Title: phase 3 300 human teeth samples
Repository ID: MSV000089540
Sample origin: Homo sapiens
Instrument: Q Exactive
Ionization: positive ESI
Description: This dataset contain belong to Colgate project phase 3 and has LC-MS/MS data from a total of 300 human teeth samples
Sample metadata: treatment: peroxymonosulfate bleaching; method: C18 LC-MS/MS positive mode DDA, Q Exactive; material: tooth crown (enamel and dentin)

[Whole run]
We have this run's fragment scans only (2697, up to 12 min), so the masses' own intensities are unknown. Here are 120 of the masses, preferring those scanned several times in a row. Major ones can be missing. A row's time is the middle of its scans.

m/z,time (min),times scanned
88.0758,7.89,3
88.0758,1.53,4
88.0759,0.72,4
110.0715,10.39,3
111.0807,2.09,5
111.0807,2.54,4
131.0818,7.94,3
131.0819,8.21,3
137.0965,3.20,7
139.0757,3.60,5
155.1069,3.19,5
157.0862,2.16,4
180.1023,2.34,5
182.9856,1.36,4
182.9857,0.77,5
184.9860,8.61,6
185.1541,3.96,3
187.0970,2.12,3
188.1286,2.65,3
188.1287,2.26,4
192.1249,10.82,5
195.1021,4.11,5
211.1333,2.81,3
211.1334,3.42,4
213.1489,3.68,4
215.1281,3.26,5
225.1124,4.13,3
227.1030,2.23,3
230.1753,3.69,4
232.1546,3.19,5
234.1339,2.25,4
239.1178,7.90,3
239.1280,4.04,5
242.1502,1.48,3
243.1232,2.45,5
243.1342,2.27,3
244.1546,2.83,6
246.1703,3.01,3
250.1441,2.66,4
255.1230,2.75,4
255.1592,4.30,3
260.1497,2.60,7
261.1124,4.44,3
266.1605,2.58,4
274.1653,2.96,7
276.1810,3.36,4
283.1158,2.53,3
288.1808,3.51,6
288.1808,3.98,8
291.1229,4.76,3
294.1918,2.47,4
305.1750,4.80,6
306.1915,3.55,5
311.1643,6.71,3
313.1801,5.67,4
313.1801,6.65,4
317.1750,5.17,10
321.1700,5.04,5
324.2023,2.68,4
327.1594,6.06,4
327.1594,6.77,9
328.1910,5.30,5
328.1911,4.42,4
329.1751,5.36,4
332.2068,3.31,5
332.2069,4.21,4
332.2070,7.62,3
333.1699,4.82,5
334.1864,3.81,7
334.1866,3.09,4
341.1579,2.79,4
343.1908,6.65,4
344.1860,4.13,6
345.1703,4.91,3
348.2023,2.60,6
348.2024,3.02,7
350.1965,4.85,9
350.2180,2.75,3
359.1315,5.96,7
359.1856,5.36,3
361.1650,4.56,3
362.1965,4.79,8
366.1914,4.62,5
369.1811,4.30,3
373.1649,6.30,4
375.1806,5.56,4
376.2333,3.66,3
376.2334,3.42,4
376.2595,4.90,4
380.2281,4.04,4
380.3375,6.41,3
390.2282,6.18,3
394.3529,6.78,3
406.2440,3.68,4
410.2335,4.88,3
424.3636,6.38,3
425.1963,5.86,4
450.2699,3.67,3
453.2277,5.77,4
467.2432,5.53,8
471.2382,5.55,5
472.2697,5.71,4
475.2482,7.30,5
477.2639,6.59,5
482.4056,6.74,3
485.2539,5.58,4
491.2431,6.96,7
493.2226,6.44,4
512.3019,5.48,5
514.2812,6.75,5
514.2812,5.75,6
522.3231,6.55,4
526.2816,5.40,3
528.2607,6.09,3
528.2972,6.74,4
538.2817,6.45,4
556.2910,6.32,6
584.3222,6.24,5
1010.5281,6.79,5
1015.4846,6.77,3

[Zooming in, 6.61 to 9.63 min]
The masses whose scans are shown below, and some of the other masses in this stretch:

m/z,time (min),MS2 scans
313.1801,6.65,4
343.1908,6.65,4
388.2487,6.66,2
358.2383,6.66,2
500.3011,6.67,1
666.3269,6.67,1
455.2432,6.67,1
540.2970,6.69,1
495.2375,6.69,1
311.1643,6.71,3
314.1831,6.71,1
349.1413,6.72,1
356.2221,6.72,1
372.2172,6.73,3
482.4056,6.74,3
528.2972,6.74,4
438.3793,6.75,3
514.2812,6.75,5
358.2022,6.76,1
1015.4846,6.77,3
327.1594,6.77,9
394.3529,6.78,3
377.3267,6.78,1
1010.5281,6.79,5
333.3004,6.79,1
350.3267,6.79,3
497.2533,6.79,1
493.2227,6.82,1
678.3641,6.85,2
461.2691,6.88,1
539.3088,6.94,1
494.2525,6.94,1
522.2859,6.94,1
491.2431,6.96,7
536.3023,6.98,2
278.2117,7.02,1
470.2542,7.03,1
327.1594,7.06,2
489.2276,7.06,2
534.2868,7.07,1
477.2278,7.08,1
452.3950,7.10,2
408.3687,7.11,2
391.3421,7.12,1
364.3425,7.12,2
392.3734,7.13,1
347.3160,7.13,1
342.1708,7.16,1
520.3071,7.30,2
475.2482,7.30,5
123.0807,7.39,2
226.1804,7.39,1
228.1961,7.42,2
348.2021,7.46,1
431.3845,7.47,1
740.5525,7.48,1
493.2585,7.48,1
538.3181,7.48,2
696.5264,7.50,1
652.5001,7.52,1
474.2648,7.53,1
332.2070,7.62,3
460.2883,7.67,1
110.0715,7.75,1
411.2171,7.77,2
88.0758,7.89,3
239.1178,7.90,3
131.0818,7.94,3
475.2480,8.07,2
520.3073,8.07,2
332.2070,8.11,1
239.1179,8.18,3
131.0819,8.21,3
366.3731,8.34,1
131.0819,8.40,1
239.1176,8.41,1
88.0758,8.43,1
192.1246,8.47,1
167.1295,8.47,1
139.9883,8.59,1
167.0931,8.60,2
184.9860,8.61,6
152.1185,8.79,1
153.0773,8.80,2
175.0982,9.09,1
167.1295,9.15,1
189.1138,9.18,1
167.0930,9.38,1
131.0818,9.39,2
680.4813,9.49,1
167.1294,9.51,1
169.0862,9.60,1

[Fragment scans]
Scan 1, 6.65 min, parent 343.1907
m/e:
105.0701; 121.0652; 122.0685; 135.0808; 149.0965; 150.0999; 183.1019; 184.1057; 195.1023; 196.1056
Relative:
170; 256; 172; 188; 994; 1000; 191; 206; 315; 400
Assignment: Best ion formula, uncertain: C21H27O4+. Another ion of the same compound would help confirm this. Estimated probability 0.62.
Assigned peaks:
- 195.1023 = C11H15O3+ (C10H12O lost)
- 183.1019 = C10H15O3+ (C11H12O lost)
- 149.0965 = C10H13O+ (C11H14O3 lost)
- 135.0808 = C9H11O+
- 121.0652 = C8H9O+
- 105.0701 = C8H9+

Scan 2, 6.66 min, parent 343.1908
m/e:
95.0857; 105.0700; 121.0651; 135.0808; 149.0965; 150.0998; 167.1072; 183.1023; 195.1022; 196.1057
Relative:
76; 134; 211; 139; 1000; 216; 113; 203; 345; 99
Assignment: C21H27O4+; most likely C21H26O4 as [M+H]+. No structure assigned. Estimated probability 0.95.
Possible structures (probability):
- Cinerin ii, CC=CCC1=C(C)C(OC(=O)C2C(C=C(C)C(=O)OC)C2(C)C)CC1=O as [M+H-H2O]+: 0.15
- Trichoether B, CC=CC=CC=C(C=O)C(OCc1c(O)cccc1CCC)C(C)=O as [M+H]+: 0.07
- other: 0.78
Assigned peaks:
- 195.1022 = C11H15O3+ (C10H12O lost)
- 183.1023 = C10H15O3+ (C11H12O lost)
- 167.1072 = C10H15O2+ (C11H12O2 lost)
- 149.0965 = C10H13O+ (C11H14O3 lost)
- 135.0808 = C9H11O+
- 121.0651 = C8H9O+
- 105.0700 = C8H9+
- 95.0857 = C7H11+

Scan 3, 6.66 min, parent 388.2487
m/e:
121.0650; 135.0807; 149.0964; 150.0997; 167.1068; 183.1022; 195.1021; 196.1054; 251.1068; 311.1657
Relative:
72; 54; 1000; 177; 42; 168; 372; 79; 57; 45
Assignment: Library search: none. Tentative formulas, best first: C23H34NO4+, score 0.46. Fragments with one fitting formula: 149.0964 C10H13O+, 135.0807 C9H11O+, 121.0650 C8H9O+.

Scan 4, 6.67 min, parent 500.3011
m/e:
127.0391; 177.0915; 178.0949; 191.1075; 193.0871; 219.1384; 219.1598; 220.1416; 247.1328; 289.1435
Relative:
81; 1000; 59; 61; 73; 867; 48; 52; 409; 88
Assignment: Best ion formula, uncertain: C29H42NO6+. Estimated probability 0.62.
Assigned peaks:
- 289.1435 = C17H21O4+
- 247.1328 = C15H19O3+
- 219.1598 = C11H23O4+
- 219.1384 = C14H19O2+
- 193.0871 = C11H13O3+
- 191.1075 = C12H15O2+
- 177.0915 = C11H13O2+
- 127.0391 = C6H7O3+

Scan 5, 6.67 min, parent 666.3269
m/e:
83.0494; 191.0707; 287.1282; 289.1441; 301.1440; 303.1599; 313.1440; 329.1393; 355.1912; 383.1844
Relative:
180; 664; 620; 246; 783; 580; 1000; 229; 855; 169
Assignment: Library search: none. Tentative formulas, best first: C30H53NO13P+, score 0.54; C35H49NNaO10+, score 0.15. Under C30H53NO13P+: fragment formulas: 383.1844 C16H32O8P+, 355.1912 C22H27O4+, 329.1393 C19H21O5+, 313.1440 C19H21O4+, 303.1599 C18H23O4+, 301.1440 C18H21O4+, 289.1441 C17H21O4+, 287.1282 C17H19O4+, 191.0707 C11H11O3+, 83.0494 C5H7O+.

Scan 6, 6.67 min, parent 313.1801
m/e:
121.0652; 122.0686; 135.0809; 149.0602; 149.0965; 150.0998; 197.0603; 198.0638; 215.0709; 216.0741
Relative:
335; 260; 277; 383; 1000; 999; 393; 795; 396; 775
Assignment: Best ion formula, uncertain: C20H25O3+. Some main peaks are unassigned, so the spectrum may be mixed.

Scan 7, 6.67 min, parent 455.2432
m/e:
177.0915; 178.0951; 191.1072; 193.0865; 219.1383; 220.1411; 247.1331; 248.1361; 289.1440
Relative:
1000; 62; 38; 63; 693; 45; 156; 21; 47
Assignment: Best ion formula, uncertain: C27H35O6+. Estimated probability 0.62.
Assigned peaks:
- 289.1440 = C17H21O4+ (C10H14O2 lost)
- 247.1331 = C15H19O3+
- 219.1383 = C14H19O2+
- 193.0865 = C11H13O3+
- 177.0915 = C11H13O2+

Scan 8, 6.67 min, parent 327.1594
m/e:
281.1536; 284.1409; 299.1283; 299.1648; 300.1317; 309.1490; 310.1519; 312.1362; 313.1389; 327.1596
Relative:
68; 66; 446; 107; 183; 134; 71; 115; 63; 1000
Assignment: C20H23O4+; most likely C20H22O4 as [M+H]+. No structure assigned. Estimated probability 0.96.
Assigned peaks:
- 327.1596 = C20H23O4+ precursor
- 312.1362 = C19H20O4+•
- 309.1490 = C20H21O3+ (H2O lost)
- 299.1648 = C19H23O3+ (CO lost)
- 299.1283 = C18H19O4+ (C2H4 lost)
- 284.1409 = C18H20O3+•
- 281.1536 = C19H21O2+ (CH2O2 lost)

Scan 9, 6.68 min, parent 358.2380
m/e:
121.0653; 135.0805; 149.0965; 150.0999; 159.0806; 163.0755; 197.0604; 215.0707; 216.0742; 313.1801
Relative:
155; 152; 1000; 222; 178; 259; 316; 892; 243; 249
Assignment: Best ion formula, uncertain: C22H32NO3+. Estimated probability 0.68.
Assigned peaks:
- 313.1801 = C20H25O3+ (C2H7N lost)
- 215.0707 = C13H11O3+ (C9H21N lost)
- 163.0755 = C10H11O2+ (C12H21NO lost)
- 159.0806 = C11H11O+ (C11H21NO2 lost)
- 149.0965 = C10H13O+
- 135.0805 = C9H11O+
- 121.0653 = C8H9O+

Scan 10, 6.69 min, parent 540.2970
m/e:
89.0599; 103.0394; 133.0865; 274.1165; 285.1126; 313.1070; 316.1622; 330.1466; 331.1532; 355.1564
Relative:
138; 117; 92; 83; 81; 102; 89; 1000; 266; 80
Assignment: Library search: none. No confident formula. Fragments with one fitting formula: 133.0865 C6H13O3+, 103.0394 C4H7O3+, 89.0599 C4H9O2+.

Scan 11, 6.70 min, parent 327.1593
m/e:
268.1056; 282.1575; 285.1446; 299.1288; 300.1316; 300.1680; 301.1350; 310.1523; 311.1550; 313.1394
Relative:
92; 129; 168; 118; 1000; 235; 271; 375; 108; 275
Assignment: Likely metal adduct ion. Estimated probability 0.55.

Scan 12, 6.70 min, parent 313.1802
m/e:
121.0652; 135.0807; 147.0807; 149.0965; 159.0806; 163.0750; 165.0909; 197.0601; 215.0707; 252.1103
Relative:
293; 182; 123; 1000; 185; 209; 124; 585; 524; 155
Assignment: C20H25O3+; most likely C20H24O3 as [M+H]+. No structure assigned. Estimated probability 0.92.
Assigned peaks:
- 215.0707 = C13H11O3+ (C7H14 lost)
- 197.0601 = C13H9O2+ (C7H16O lost)
- 165.0909 = C10H13O2+ (C10H12O lost)
- 163.0750 = C10H11O2+ (C10H14O lost)
- 159.0806 = C11H11O+ (C9H14O2 lost)
- 149.0965 = C10H13O+ (C10H12O2 lost)
- 147.0807 = C10H11O+ (C10H14O2 lost)
- 135.0807 = C9H11O+ (C11H14O2 lost)
- 121.0652 = C8H9O+ (C12H16O2 lost)

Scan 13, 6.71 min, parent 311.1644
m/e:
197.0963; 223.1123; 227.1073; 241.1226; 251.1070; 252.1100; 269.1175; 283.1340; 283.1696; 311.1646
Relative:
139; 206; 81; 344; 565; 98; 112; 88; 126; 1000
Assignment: Composition C20H23O3+; not identified further. Estimated probability 1.00.
Assigned peaks:
- 311.1646 = C20H23O3+ precursor
- 283.1696 = C19H23O2+ (CO lost)
- 283.1340 = C18H19O3+ (C2H4 lost)
- 269.1175 = C17H17O3+ (C3H6 lost)
- 251.1070 = C17H15O2+ (C3H8O lost)
- 241.1226 = C16H17O2+ (C4H6O lost)
- 227.1073 = C15H15O2+ (C5H8O lost)
- 223.1123 = C16H15O+ (C4H8O2 lost)
- 197.0963 = C14H13O+ (C6H10O2 lost)

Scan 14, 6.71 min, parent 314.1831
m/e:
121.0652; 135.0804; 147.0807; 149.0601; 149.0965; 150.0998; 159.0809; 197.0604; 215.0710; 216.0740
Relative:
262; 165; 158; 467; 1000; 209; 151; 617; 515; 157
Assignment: C20H25O3+; most likely C20H24O3 as [M+H]+. No structure assigned. What was isolated is the M+1 isotope of that ion. Estimated probability 0.88.

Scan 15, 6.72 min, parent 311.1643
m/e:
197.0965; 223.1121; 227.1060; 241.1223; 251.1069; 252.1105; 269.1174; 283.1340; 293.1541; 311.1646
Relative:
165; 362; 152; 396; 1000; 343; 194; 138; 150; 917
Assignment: Composition C20H23O3+; not identified further. Estimated probability 1.00.
Assigned peaks:
- 311.1646 = C20H23O3+ precursor
- 293.1541 = C20H21O2+ (H2O lost)
- 283.1340 = C18H19O3+ (C2H4 lost)
- 269.1174 = C17H17O3+ (C3H6 lost)
- 251.1069 = C17H15O2+ (C3H8O lost)
- 241.1223 = C16H17O2+ (C4H6O lost)
- 223.1121 = C16H15O+ (C4H8O2 lost)
- 197.0965 = C14H13O+ (C6H10O2 lost)

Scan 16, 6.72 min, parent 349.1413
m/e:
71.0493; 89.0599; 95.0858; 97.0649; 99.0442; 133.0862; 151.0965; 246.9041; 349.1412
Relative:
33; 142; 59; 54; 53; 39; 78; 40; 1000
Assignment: Comes out with scan 8, and the two masses fit one molecule, C20H22O4, as [M+H]+ there and [M+Na]+ here. The ion is then C20H22NaO4+.
Assigned peaks:
- 349.1412 = C20H22NaO4+ precursor
- 151.0965 = C6H15O4+ (C14H7Na lost)
- 99.0442 = C5H7O2+
- 97.0649 = C6H9O+
- 95.0858 = C7H11+
- 71.0493 = C4H7O+

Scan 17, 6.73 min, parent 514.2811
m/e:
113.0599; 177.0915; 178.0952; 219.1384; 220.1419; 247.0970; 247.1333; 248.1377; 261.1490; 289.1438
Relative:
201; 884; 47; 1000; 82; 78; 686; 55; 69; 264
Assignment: Best ion formula, uncertain: C29H40NO7+. Estimated probability 0.60.
Possible structures for C29H36O7 [M+NH4]+ (probability):
- CCCc1c(OCCCOc2ccc(C(C)=O)c(O)c2CC2CC2)ccc2c1OC(C(=O)OC)CC2: 0.04
- C=CCc1c(OCCCOc2ccc3c(c2CCC)OC(C(=O)OC)CC3)ccc(C(C)=O)c1OC: 0.04
- CCCc1c(OCCCOc2ccc(C(C)=O)c(OC)c2CC2CC2)ccc2c1OC(C(=O)O)CC2: 0.03
- other: 0.89
Assigned peaks:
- 289.1438 = C17H21O4+
- 261.1490 = C16H21O3+
- 247.1333 = C15H19O3+
- 247.0970 = C14H15O4+
- 219.1384 = C14H19O2+
- 177.0915 = C11H13O2+
- 113.0599 = C6H9O2+

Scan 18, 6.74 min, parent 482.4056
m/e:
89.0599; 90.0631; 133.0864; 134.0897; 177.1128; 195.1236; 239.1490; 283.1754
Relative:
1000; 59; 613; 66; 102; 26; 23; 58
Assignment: C25H56NO7+; most likely C25H52O7 as [M+NH4]+. No structure assigned. Estimated probability 0.96.
Possible structures for C25H52O7 [M+NH4]+ (probability):
- CCCCCCCCCCCCCOCCOCCOCCOCCOCCOCCO: 0.38
- other: 0.62
Assigned peaks:
- 283.1754 = C12H27O7+ (C13H29N lost)

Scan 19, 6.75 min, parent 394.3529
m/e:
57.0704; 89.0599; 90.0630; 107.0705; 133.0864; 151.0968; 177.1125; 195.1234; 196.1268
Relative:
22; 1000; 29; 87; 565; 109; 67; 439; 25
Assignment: C21H48NO5+; most likely C21H44O5 as [M+NH4]+. No structure assigned. Estimated probability 0.98. Class: Organooxygen compounds.
Possible structures for C21H44O5 [M+NH4]+ (probability):
- 2-[2-[2-(2-tridecoxyethoxy)ethoxy]ethoxy]ethanol, CCCCCCCCCCCCCOCCOCCOCCOCCO: 0.13
- 2-[2-[2-(2-tridecan-7-yloxyethoxy)ethoxy]ethoxy]ethanol, CCCCCCC(CCCCCC)OCCOCCOCCOCCO: 0.06
- CCCCCCCCCCCC(C)OCCOCCOCCOCCO (in silico): 0.04
- other: 0.77
Assigned peaks:
- 195.1234 = C8H19O5+ (C13H29N lost)
- 151.0968 = C6H15O4+
- 107.0705 = C4H11O3+

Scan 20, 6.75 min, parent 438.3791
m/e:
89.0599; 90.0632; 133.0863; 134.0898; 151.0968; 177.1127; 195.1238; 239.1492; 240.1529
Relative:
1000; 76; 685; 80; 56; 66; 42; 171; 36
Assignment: C23H52NO6+; most likely C23H48O6 as [M+NH4]+. No structure assigned. Estimated probability 0.90. Class: Organooxygen compounds.
Possible structures for C23H48O6 [M+NH4]+ (probability):
- 2-[2-[2-[2-(2-tridecoxyethoxy)ethoxy]ethoxy]ethoxy]ethanol, CCCCCCCCCCCCCOCCOCCOCCOCCOCCO: 0.13
- CCCCCCCCCCCC(C)OCCOCCOCCOCCOCCO (in silico): 0.08
- CCCCCCCC(CCCCC)OCCOCCOCCOCCOCCO: 0.03
- other: 0.76
Assigned peaks:
- 239.1492 = C10H23O6+ (C13H29N lost)
- 195.1238 = C8H19O5+
- 151.0968 = C6H15O4+

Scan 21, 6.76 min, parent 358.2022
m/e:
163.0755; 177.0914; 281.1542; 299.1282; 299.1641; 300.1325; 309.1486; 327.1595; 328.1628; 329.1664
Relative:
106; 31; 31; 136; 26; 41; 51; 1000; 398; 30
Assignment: Best ion formula, uncertain: C21H28NO4+. Estimated probability 0.62.
Assigned peaks:
- 327.1595 = C20H23O4+ (CH5N lost)
- 309.1486 = C20H21O3+
- 299.1282 = C18H19O4+ (C3H9N lost)
- 163.0755 = C10H11O2+ (C11H17NO2 lost)

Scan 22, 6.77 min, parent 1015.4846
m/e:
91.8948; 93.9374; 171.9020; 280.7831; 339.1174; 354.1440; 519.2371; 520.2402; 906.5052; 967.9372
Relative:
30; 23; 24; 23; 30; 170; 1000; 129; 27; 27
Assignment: Best ion formula, uncertain: C58H72NaO14+. Estimated probability 0.79.
Assigned peaks:
- 354.1440 = C19H23NaO5+•

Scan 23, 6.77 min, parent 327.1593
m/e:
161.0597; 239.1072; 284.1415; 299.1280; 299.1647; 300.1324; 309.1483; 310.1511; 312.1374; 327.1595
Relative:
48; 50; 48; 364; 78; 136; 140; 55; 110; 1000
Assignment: C20H23O4+; most likely C20H22O4 as [M+H]+. No structure assigned. Estimated probability 0.94.
Assigned peaks:
- 327.1595 = C20H23O4+ precursor
- 312.1374 = C19H20O4+•
- 309.1483 = C20H21O3+ (H2O lost)
- 299.1647 = C19H23O3+ (CO lost)
- 299.1280 = C18H19O4+ (C2H4 lost)
- 284.1415 = C18H20O3+•
- 239.1072 = C16H15O2+ (C4H8O2 lost)
- 161.0597 = C10H9O2+ (C10H14O2 lost)

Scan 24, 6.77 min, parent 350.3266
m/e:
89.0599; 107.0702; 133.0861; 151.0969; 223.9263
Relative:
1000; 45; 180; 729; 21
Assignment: C19H44NO4+; most likely C19H40O4 as [M+NH4]+. No structure assigned. Estimated probability 0.94. Class: Organooxygen compounds.
Possible structures for C19H40O4 [M+NH4]+ (probability):
- 2-[2-(2-tridecoxyethoxy)ethoxy]ethanol, CCCCCCCCCCCCCOCCOCCOCCO: 0.50
- 2-[2-(2-tridecan-2-yloxyethoxy)ethoxy]ethanol, CCCCCCCCCCCC(C)OCCOCCOCCO: 0.09
- other: 0.41
Assigned peaks:
- 151.0969 = C6H15O4+ (C13H29N lost)
- 107.0702 = C4H11O3+

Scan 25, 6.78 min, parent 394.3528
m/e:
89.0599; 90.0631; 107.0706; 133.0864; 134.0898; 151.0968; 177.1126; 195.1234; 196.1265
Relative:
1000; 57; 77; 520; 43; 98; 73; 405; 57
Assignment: C21H48NO5+; most likely C21H44O5 as [M+NH4]+. No structure assigned. Estimated probability 0.98.
Possible structures for C21H44O5 [M+NH4]+ (probability):
- 2-[2-[2-(2-tridecoxyethoxy)ethoxy]ethoxy]ethanol, CCCCCCCCCCCCCOCCOCCOCCOCCO: 0.13
- 2-[2-[2-(2-tridecan-7-yloxyethoxy)ethoxy]ethoxy]ethanol, CCCCCCC(CCCCCC)OCCOCCOCCOCCO: 0.06
- CCCCCCCCCCCC(C)OCCOCCOCCOCCO (in silico): 0.04
- other: 0.77
Assigned peaks:
- 195.1234 = C8H19O5+ (C13H29N lost)
- 151.0968 = C6H15O4+
- 107.0706 = C4H11O3+

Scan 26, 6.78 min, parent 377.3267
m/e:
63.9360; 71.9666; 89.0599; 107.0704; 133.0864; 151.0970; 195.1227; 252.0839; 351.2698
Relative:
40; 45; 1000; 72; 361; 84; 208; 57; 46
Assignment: Appears at about the same time as scan 19, and the two masses fit one molecule, C21H44O5, as [M+NH4]+ there and [M+H]+ here. That would make the ion C21H45O5+.
Possible structures for C21H44O5 [M+H]+ (probability):
- 2-[2-[2-(2-tridecoxyethoxy)ethoxy]ethoxy]ethanol, CCCCCCCCCCCCCOCCOCCOCCOCCO: 0.46
- 2-[2-[2-[2-(11-methyldodecoxy)ethoxy]ethoxy]ethoxy]ethanol, CC(C)CCCCCCCCCCOCCOCCOCCOCCO: 0.03
- other: 0.51
Assigned peaks:
- 195.1227 = C8H19O5+ (C13H26 lost)
- 151.0970 = C6H15O4+
- 107.0704 = C4H11O3+

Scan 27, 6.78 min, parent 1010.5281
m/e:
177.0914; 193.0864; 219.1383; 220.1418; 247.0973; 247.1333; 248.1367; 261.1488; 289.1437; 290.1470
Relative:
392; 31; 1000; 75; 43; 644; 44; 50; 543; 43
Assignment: Best ion formula, uncertain: C58H76NO14+. Another ion of the same compound would help confirm this. Estimated probability 0.77.
Assigned peaks:
- 289.1437 = C17H21O4+
- 261.1488 = C16H21O3+
- 247.1333 = C15H19O3+
- 247.0973 = C14H15O4+
- 219.1383 = C14H19O2+
- 177.0914 = C11H13O2+

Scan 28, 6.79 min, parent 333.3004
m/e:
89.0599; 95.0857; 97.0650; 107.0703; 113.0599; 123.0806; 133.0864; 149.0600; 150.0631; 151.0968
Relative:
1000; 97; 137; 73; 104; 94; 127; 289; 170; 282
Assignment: Elutes with scan 24, and the two masses fit one molecule, C19H40O4, as [M+NH4]+ there and [M+H]+ here. [M+H]+ of C19H40O4; a weak lead is 2-[2-(2-tridecoxyethoxy)ethoxy]ethanol, CCCCCCCCCCCCCOCCOCCOCCO or something close to it. Estimated probability 0.66. Class: Organooxygen compounds.
Assigned peaks:
- 151.0968 = C6H15O4+ (C13H26 lost)
- 113.0599 = C6H9O2+
- 107.0703 = C4H11O3+
- 97.0650 = C6H9O+
- 95.0857 = C7H11+

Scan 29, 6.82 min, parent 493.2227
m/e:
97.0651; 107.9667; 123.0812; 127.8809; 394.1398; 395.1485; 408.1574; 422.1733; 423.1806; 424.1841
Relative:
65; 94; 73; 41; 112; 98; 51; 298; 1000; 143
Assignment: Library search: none. No confident formula. Fragments with one fitting formula: 97.0651 C6H9O+.

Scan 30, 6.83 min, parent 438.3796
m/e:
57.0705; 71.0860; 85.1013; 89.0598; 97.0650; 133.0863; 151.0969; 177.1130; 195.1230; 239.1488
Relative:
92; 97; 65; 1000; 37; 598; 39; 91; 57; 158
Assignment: C23H52NO6+; most likely C23H48O6 as [M+NH4]+. No structure assigned. Estimated probability 0.96.
Assigned peaks:
- 239.1488 = C10H23O6+ (C13H29N lost)
- 195.1230 = C8H19O5+
- 85.1013 = C6H13+
- 71.0860 = C5H11+
- 57.0705 = C4H9+

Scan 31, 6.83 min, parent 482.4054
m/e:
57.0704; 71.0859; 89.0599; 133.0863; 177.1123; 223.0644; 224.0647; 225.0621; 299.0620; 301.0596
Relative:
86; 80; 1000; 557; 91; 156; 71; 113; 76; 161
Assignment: C25H56NO7+; most likely C25H52O7 as [M+NH4]+. No structure assigned. This scan alone may not settle the call. Estimated probability 0.89.
Possible structures for C25H52O7 [M+NH4]+ (probability):
- CCCCCCCCCCCCCOCCOCCOCCOCCOCCOCCO: 0.34
- other: 0.66
Assigned peaks:
- 71.0859 = C5H11+
- 57.0704 = C4H9+

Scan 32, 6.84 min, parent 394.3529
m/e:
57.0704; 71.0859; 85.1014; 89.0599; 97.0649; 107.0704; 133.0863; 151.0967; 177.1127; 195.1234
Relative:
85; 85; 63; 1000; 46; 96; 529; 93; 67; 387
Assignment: C21H48NO5+; most likely C21H44O5 as [M+NH4]+. No structure assigned. Estimated probability 0.97. Class: Organooxygen compounds.
Possible structures for C21H44O5 [M+NH4]+ (probability):
- 2-[2-[2-(2-tridecoxyethoxy)ethoxy]ethoxy]ethanol, CCCCCCCCCCCCCOCCOCCOCCOCCO: 0.13
- 2-[2-[2-(2-tridecan-7-yloxyethoxy)ethoxy]ethoxy]ethanol, CCCCCCC(CCCCCC)OCCOCCOCCOCCO: 0.06
- CCCCCCCCCCCC(C)OCCOCCOCCOCCO (in silico): 0.04
- other: 0.77
Assigned peaks:
- 195.1234 = C8H19O5+ (C13H29N lost)
- 151.0967 = C6H15O4+
- 107.0704 = C4H11O3+
- 97.0649 = C6H9O+
- 85.1014 = C6H13+
- 71.0859 = C5H11+
- 57.0704 = C4H9+

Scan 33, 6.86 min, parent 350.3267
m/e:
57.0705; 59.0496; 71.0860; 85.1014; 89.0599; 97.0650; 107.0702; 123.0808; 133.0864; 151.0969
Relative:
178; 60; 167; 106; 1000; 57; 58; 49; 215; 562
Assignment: Appears at about the same time as scan 28, and the two masses fit one molecule, C19H40O4, as [M+H]+ there and [M+NH4]+ here. The ion is then C19H44NO4+.
Possible structures for C19H40O4 [M+NH4]+ (probability):
- 2-[2-(2-tridecoxyethoxy)ethoxy]ethanol, CCCCCCCCCCCCCOCCOCCOCCO: 0.50
- 2-[2-(2-tridecan-2-yloxyethoxy)ethoxy]ethanol, CCCCCCCCCCCC(C)OCCOCCOCCO: 0.09
- other: 0.41
Assigned peaks:
- 151.0969 = C6H15O4+ (C13H29N lost)
- 107.0702 = C4H11O3+
- 97.0650 = C6H9O+
- 85.1014 = C6H13+
- 71.0860 = C5H11+
- 59.0496 = C3H7O+
- 57.0705 = C4H9+

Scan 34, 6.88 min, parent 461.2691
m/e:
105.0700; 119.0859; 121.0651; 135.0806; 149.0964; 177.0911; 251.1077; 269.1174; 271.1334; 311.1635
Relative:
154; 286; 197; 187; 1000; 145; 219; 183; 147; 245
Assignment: Best ion formula, uncertain: C30H37O4+. Estimated probability 0.64.
Assigned peaks:
- 271.1334 = C17H19O3+ (C13H18O lost)
- 269.1174 = C17H17O3+ (C13H20O lost)
- 251.1077 = C17H15O2+
- 177.0911 = C11H13O2+
- 149.0964 = C10H13O+
- 135.0806 = C9H11O+
- 121.0651 = C8H9O+
- 119.0859 = C9H11+
- 105.0700 = C8H9+

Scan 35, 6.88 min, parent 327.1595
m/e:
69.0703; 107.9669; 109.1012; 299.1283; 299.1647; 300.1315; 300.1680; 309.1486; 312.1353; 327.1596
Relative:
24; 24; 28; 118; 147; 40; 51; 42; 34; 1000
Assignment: C20H23O4+; most likely C20H22O4 as [M+H]+. No structure assigned. Estimated probability 0.90.
Possible structures for C20H22O4 [M+H]+ (probability):
- Uncinatone, CC1=C(C)C2=CC(=O)c3c(O)c4c(c(O)c3C2(C)CC1)OC(C)C4: 0.10
- garveatin B, CCc1c(C)cc2cc3c(c(O)c2c1O)C(=O)C(C)=C(O)C3(C)C: 0.04
- other: 0.86
Assigned peaks:
- 327.1596 = C20H23O4+ precursor
- 312.1353 = C19H20O4+•
- 309.1486 = C20H21O3+ (H2O lost)
- 299.1647 = C19H23O3+ (CO lost)
- 299.1283 = C18H19O4+ (C2H4 lost)
- 109.1012 = C8H13+
- 69.0703 = C5H9+

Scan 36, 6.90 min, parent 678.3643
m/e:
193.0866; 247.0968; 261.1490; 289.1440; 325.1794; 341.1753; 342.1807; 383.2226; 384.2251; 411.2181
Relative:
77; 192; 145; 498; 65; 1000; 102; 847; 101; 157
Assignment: Best ion formula, uncertain: C39H52NO9+. Estimated probability 0.55.
Assigned peaks:
- 411.2181 = C25H31O5+
- 383.2226 = C24H31O4+
- 341.1753 = C21H25O4+
- 325.1794 = C21H25O3+
- 289.1440 = C17H21O4+
- 261.1490 = C16H21O3+
- 247.0968 = C14H15O4+
- 193.0866 = C11H13O3+

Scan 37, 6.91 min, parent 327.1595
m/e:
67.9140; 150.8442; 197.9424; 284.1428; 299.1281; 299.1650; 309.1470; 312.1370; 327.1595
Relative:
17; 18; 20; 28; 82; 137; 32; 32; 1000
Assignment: C20H23O4+; most likely C20H22O4 as [M+H]+. No structure assigned. Estimated probability 0.88.
Possible structures for C20H22O4 [M+H]+ (probability):
- Uncinatone, CC1=C(C)C2=CC(=O)c3c(O)c4c(c(O)c3C2(C)CC1)OC(C)C4: 0.10
- other: 0.90
Assigned peaks:
- 327.1595 = C20H23O4+ precursor
- 312.1370 = C19H20O4+•
- 299.1650 = C19H23O3+ (CO lost)
- 299.1281 = C18H19O4+ (C2H4 lost)
- 284.1428 = C18H20O3+•

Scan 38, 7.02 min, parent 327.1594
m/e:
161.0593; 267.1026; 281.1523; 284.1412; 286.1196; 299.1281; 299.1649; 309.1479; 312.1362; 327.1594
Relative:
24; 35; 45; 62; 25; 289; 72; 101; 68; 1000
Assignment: Composition C20H23O4+; not identified further. Estimated probability 1.00.
Assigned peaks:
- 327.1594 = C20H23O4+ precursor
- 312.1362 = C19H20O4+•
- 309.1479 = C20H21O3+ (H2O lost)
- 299.1649 = C19H23O3+ (CO lost)
- 299.1281 = C18H19O4+ (C2H4 lost)
- 284.1412 = C18H20O3+•
- 267.1026 = C17H15O3+ (C3H8O lost)
- 161.0593 = C10H9O2+ (C10H14O2 lost)

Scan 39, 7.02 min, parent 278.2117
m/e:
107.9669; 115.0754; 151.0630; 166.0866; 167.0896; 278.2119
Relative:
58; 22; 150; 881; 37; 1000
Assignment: C17H27NO2, seen as [M+H]+; assigned to 2-Ethylhexyl 4-(dimethylamino)benzoate, CCCCC(CC)COC(=O)c1ccc(N(C)C)cc1. Estimated probability 0.95.
Possible structures for C17H27NO2 [M+H]+ (probability):
- 2-Ethylhexyl 4-(dimethylamino)benzoate, CCCCC(CC)COC(=O)c1ccc(N(C)C)cc1: 0.95
- other: 0.05
Assigned peaks:
- 278.2119 = C17H28NO2+ precursor
- 166.0866 = C9H12NO2+ (C8H16 lost)
- 151.0630 = C8H9NO2+•

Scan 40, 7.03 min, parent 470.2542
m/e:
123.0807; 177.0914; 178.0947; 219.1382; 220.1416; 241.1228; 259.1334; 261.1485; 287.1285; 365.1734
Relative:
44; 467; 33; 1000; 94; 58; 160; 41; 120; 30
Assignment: C27H36NO6+; most likely C27H32O6 as [M+NH4]+. No structure assigned. Estimated probability 0.92.
Assigned peaks:
- 287.1285 = C17H19O4+ (C10H17NO2 lost)
- 261.1485 = C16H21O3+
- 259.1334 = C16H19O3+
- 241.1228 = C16H17O2+
- 219.1382 = C14H19O2+
- 177.0914 = C11H13O2+

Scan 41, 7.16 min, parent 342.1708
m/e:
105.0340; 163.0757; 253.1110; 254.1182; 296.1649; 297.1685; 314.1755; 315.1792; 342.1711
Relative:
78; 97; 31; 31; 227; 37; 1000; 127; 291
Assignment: Composition C20H24NO4+; not identified further. Estimated probability 1.00.
Assigned peaks:
- 342.1711 = C20H24NO4+ precursor
- 314.1755 = C19H24NO3+ (CO lost)
- 296.1649 = C19H22NO2+ (CH2O2 lost)
- 163.0757 = C10H11O2+ (C10H13NO2 lost)
- 105.0340 = C7H5O+

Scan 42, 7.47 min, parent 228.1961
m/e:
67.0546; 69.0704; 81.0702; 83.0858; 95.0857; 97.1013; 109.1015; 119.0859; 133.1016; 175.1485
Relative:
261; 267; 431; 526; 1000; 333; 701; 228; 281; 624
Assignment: Composition C13H26NO2+; not identified further. Estimated probability 1.00.
Assigned peaks:
- 175.1485 = C13H19+ (2 H2O + NH3 lost)
- 133.1016 = C10H13+
- 119.0859 = C9H11+
- 109.1015 = C8H13+ (C5H13NO2 lost)
- 97.1013 = C7H13+ (C6H13NO2 lost)
- 95.0857 = C7H11+ (C6H15NO2 lost)
- 83.0858 = C6H11+ (C7H15NO2 lost)
- 81.0702 = C6H9+ (C7H17NO2 lost)
- 69.0704 = C5H9+ (C8H17NO2 lost)
- 67.0546 = C5H7+ (C8H19NO2 lost)

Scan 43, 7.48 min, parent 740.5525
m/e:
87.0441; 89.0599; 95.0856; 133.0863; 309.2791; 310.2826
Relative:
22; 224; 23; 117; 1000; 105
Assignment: C38H78NO12+; most likely C38H74O12 as [M+NH4]+. No structure assigned. Estimated probability 1.00. Class: Fatty Acyls.
Possible structures for C38H74O12 [M+NH4]+ (probability):
- CCCCCCCCC=CCCCCCCCC(=O)OCCOCCOCCOCCOCCOCCOCCOCCOCCOCCO (in silico): 0.22
- other: 0.78
Assigned peaks:
- 309.2791 = C20H37O2+
- 133.0863 = C6H13O3+
- 89.0599 = C4H9O2+

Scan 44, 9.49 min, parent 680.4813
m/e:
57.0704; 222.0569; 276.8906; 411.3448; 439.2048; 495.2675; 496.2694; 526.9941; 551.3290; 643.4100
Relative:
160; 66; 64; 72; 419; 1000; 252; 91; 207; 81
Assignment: Composition C42H67NO4P+; not identified further. Another ion of the same compound would help confirm this. Estimated probability 0.91.
Assigned peaks:
- 551.3290 = C34H48O4P+ (C8H19N lost)
- 495.2675 = C30H40O4P+ (C12H27N lost)
- 439.2048 = C26H32O4P+
- 57.0704 = C4H9+

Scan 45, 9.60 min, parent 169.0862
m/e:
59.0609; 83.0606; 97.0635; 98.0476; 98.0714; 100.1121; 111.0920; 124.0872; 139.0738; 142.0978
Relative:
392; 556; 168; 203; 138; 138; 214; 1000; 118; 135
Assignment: Best ion formula, uncertain: C9H13O3+. May be an in-source fragment.

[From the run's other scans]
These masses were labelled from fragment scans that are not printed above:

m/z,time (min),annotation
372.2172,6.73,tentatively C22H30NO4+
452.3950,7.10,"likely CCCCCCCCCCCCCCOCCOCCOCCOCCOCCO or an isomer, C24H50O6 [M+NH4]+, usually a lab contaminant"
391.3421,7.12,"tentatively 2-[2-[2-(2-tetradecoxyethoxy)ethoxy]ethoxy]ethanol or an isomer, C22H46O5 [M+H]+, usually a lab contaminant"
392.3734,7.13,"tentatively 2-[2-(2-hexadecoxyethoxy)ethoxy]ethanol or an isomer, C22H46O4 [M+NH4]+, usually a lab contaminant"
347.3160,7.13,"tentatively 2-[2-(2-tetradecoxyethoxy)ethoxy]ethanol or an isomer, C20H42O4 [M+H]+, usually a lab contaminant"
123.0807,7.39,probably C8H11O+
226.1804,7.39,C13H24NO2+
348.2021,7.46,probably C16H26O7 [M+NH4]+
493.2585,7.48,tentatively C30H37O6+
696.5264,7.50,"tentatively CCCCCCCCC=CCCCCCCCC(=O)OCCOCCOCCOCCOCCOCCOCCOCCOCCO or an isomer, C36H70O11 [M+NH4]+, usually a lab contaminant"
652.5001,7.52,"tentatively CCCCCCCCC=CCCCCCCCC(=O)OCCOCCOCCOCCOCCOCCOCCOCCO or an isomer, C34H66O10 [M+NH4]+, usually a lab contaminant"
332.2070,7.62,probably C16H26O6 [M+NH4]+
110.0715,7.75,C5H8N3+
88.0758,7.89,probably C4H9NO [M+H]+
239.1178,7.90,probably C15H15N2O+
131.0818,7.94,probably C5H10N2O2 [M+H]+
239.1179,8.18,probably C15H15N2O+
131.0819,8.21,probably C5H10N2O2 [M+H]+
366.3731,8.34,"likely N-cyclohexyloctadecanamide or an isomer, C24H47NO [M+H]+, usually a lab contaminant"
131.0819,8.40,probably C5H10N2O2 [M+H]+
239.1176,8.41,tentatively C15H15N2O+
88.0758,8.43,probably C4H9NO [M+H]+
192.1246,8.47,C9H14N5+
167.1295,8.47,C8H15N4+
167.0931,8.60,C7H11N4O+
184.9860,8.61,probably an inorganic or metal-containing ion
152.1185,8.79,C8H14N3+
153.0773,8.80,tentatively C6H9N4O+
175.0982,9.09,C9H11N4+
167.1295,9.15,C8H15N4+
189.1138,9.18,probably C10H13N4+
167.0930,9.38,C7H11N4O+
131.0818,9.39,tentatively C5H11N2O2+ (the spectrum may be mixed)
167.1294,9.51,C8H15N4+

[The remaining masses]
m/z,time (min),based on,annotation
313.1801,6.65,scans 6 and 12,probably C20H24O3 [M+H]+
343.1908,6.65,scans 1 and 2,probably C21H26O4 [M+H]+
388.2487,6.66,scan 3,unlabelled
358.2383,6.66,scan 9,tentatively C22H32NO3+
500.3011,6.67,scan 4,tentatively C29H42NO6+
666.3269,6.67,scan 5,unlabelled
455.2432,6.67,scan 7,tentatively C27H35O6+
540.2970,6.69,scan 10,unlabelled
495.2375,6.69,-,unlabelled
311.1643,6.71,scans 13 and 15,C20H23O3+
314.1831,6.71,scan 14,perhaps an isotope peak of C20H25O3+
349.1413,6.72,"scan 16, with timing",probably [M+Na]+ of the molecule that gives 327.1594 (C20H22O4)
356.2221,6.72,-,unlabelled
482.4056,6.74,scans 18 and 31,probably C25H52O7 [M+NH4]+
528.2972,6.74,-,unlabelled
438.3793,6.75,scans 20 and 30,probably C23H48O6 [M+NH4]+
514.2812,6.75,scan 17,tentatively C29H40NO7+
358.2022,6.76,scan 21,tentatively C21H28NO4+
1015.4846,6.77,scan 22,tentatively C58H72NaO14+
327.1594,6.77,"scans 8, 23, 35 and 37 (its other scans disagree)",probably C20H22O4 [M+H]+
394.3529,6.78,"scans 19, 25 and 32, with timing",probably [M+NH4]+ of the molecule that gives 377.3267 (C21H44O5)
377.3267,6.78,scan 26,probably C21H44O5 [M+H]+
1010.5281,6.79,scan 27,tentatively C58H76NO14+
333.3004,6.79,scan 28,"tentatively 2-[2-(2-tridecoxyethoxy)ethoxy]ethanol or an isomer, C19H40O4 [M+H]+, usually a lab contaminant"
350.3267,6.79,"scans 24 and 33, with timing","probably [M+NH4]+ of the molecule that gives 333.3004 (tentatively 2-[2-(2-tridecoxyethoxy)ethoxy]ethanol or an isomer), usually a lab contaminant"
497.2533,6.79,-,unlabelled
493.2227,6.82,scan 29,unlabelled
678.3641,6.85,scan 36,tentatively C39H52NO9+
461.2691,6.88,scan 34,tentatively C30H37O4+
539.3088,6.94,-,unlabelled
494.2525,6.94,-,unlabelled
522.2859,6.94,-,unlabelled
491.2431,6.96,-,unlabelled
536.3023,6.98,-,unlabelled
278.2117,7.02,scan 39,"2-Ethylhexyl 4-(dimethylamino)benzoate, C17H27NO2 [M+H]+"
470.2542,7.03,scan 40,probably C27H32O6 [M+NH4]+
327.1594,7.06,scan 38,C20H23O4+
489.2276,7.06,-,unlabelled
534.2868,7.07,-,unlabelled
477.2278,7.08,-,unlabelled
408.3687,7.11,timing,"probably [M+NH4]+ of the molecule that gives 391.3421 (C22H46O5), usually a lab contaminant"
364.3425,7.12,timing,"probably [M+NH4]+ of the molecule that gives 347.3160 (tentatively 2-[2-(2-tetradecoxyethoxy)ethoxy]ethanol or an isomer), usually a lab contaminant"
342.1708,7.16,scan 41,C20H24NO4+
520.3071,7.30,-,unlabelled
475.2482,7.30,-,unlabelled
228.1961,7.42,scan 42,C13H26NO2+
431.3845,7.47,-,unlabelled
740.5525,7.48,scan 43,probably C38H74O12 [M+NH4]+
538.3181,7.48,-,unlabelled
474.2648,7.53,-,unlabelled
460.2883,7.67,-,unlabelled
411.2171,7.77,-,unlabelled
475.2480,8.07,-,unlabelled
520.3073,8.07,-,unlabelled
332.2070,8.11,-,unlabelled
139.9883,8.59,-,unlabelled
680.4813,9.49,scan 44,probably C42H67NO4P+
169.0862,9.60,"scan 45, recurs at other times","tentatively C9H13O3+ (perhaps background, or a peak's tail)"

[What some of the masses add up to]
- At 6.77 min, 2 masses probably come from one molecule, C20H22O4: 327.1594 [M+H]+ and 349.1413 [M+Na]+.
- At 6.78 min, 2 masses probably come from one molecule, C21H44O5: 377.3267 [M+H]+ and 394.3529 [M+NH4]+.
- At 6.79 min, 2 masses probably come from one molecule, tentatively 2-[2-(2-tridecoxyethoxy)ethoxy]ethanol or an isomer (C19H40O4), usually a lab contaminant: 333.3004 [M+H]+ and 350.3267 [M+NH4]+.
- At 7.12 min, 2 masses probably come from one molecule, tentatively 2-[2-[2-(2-tetradecoxyethoxy)ethoxy]ethoxy]ethanol or an isomer (C22H46O5), usually a lab contaminant: 391.3421 [M+H]+ and 408.3687 [M+NH4]+.
- At 7.13 min, 2 masses probably come from one molecule, tentatively 2-[2-(2-tetradecoxyethoxy)ethoxy]ethanol or an isomer (C20H42O4), usually a lab contaminant: 347.3160 [M+H]+ and 364.3425 [M+NH4]+.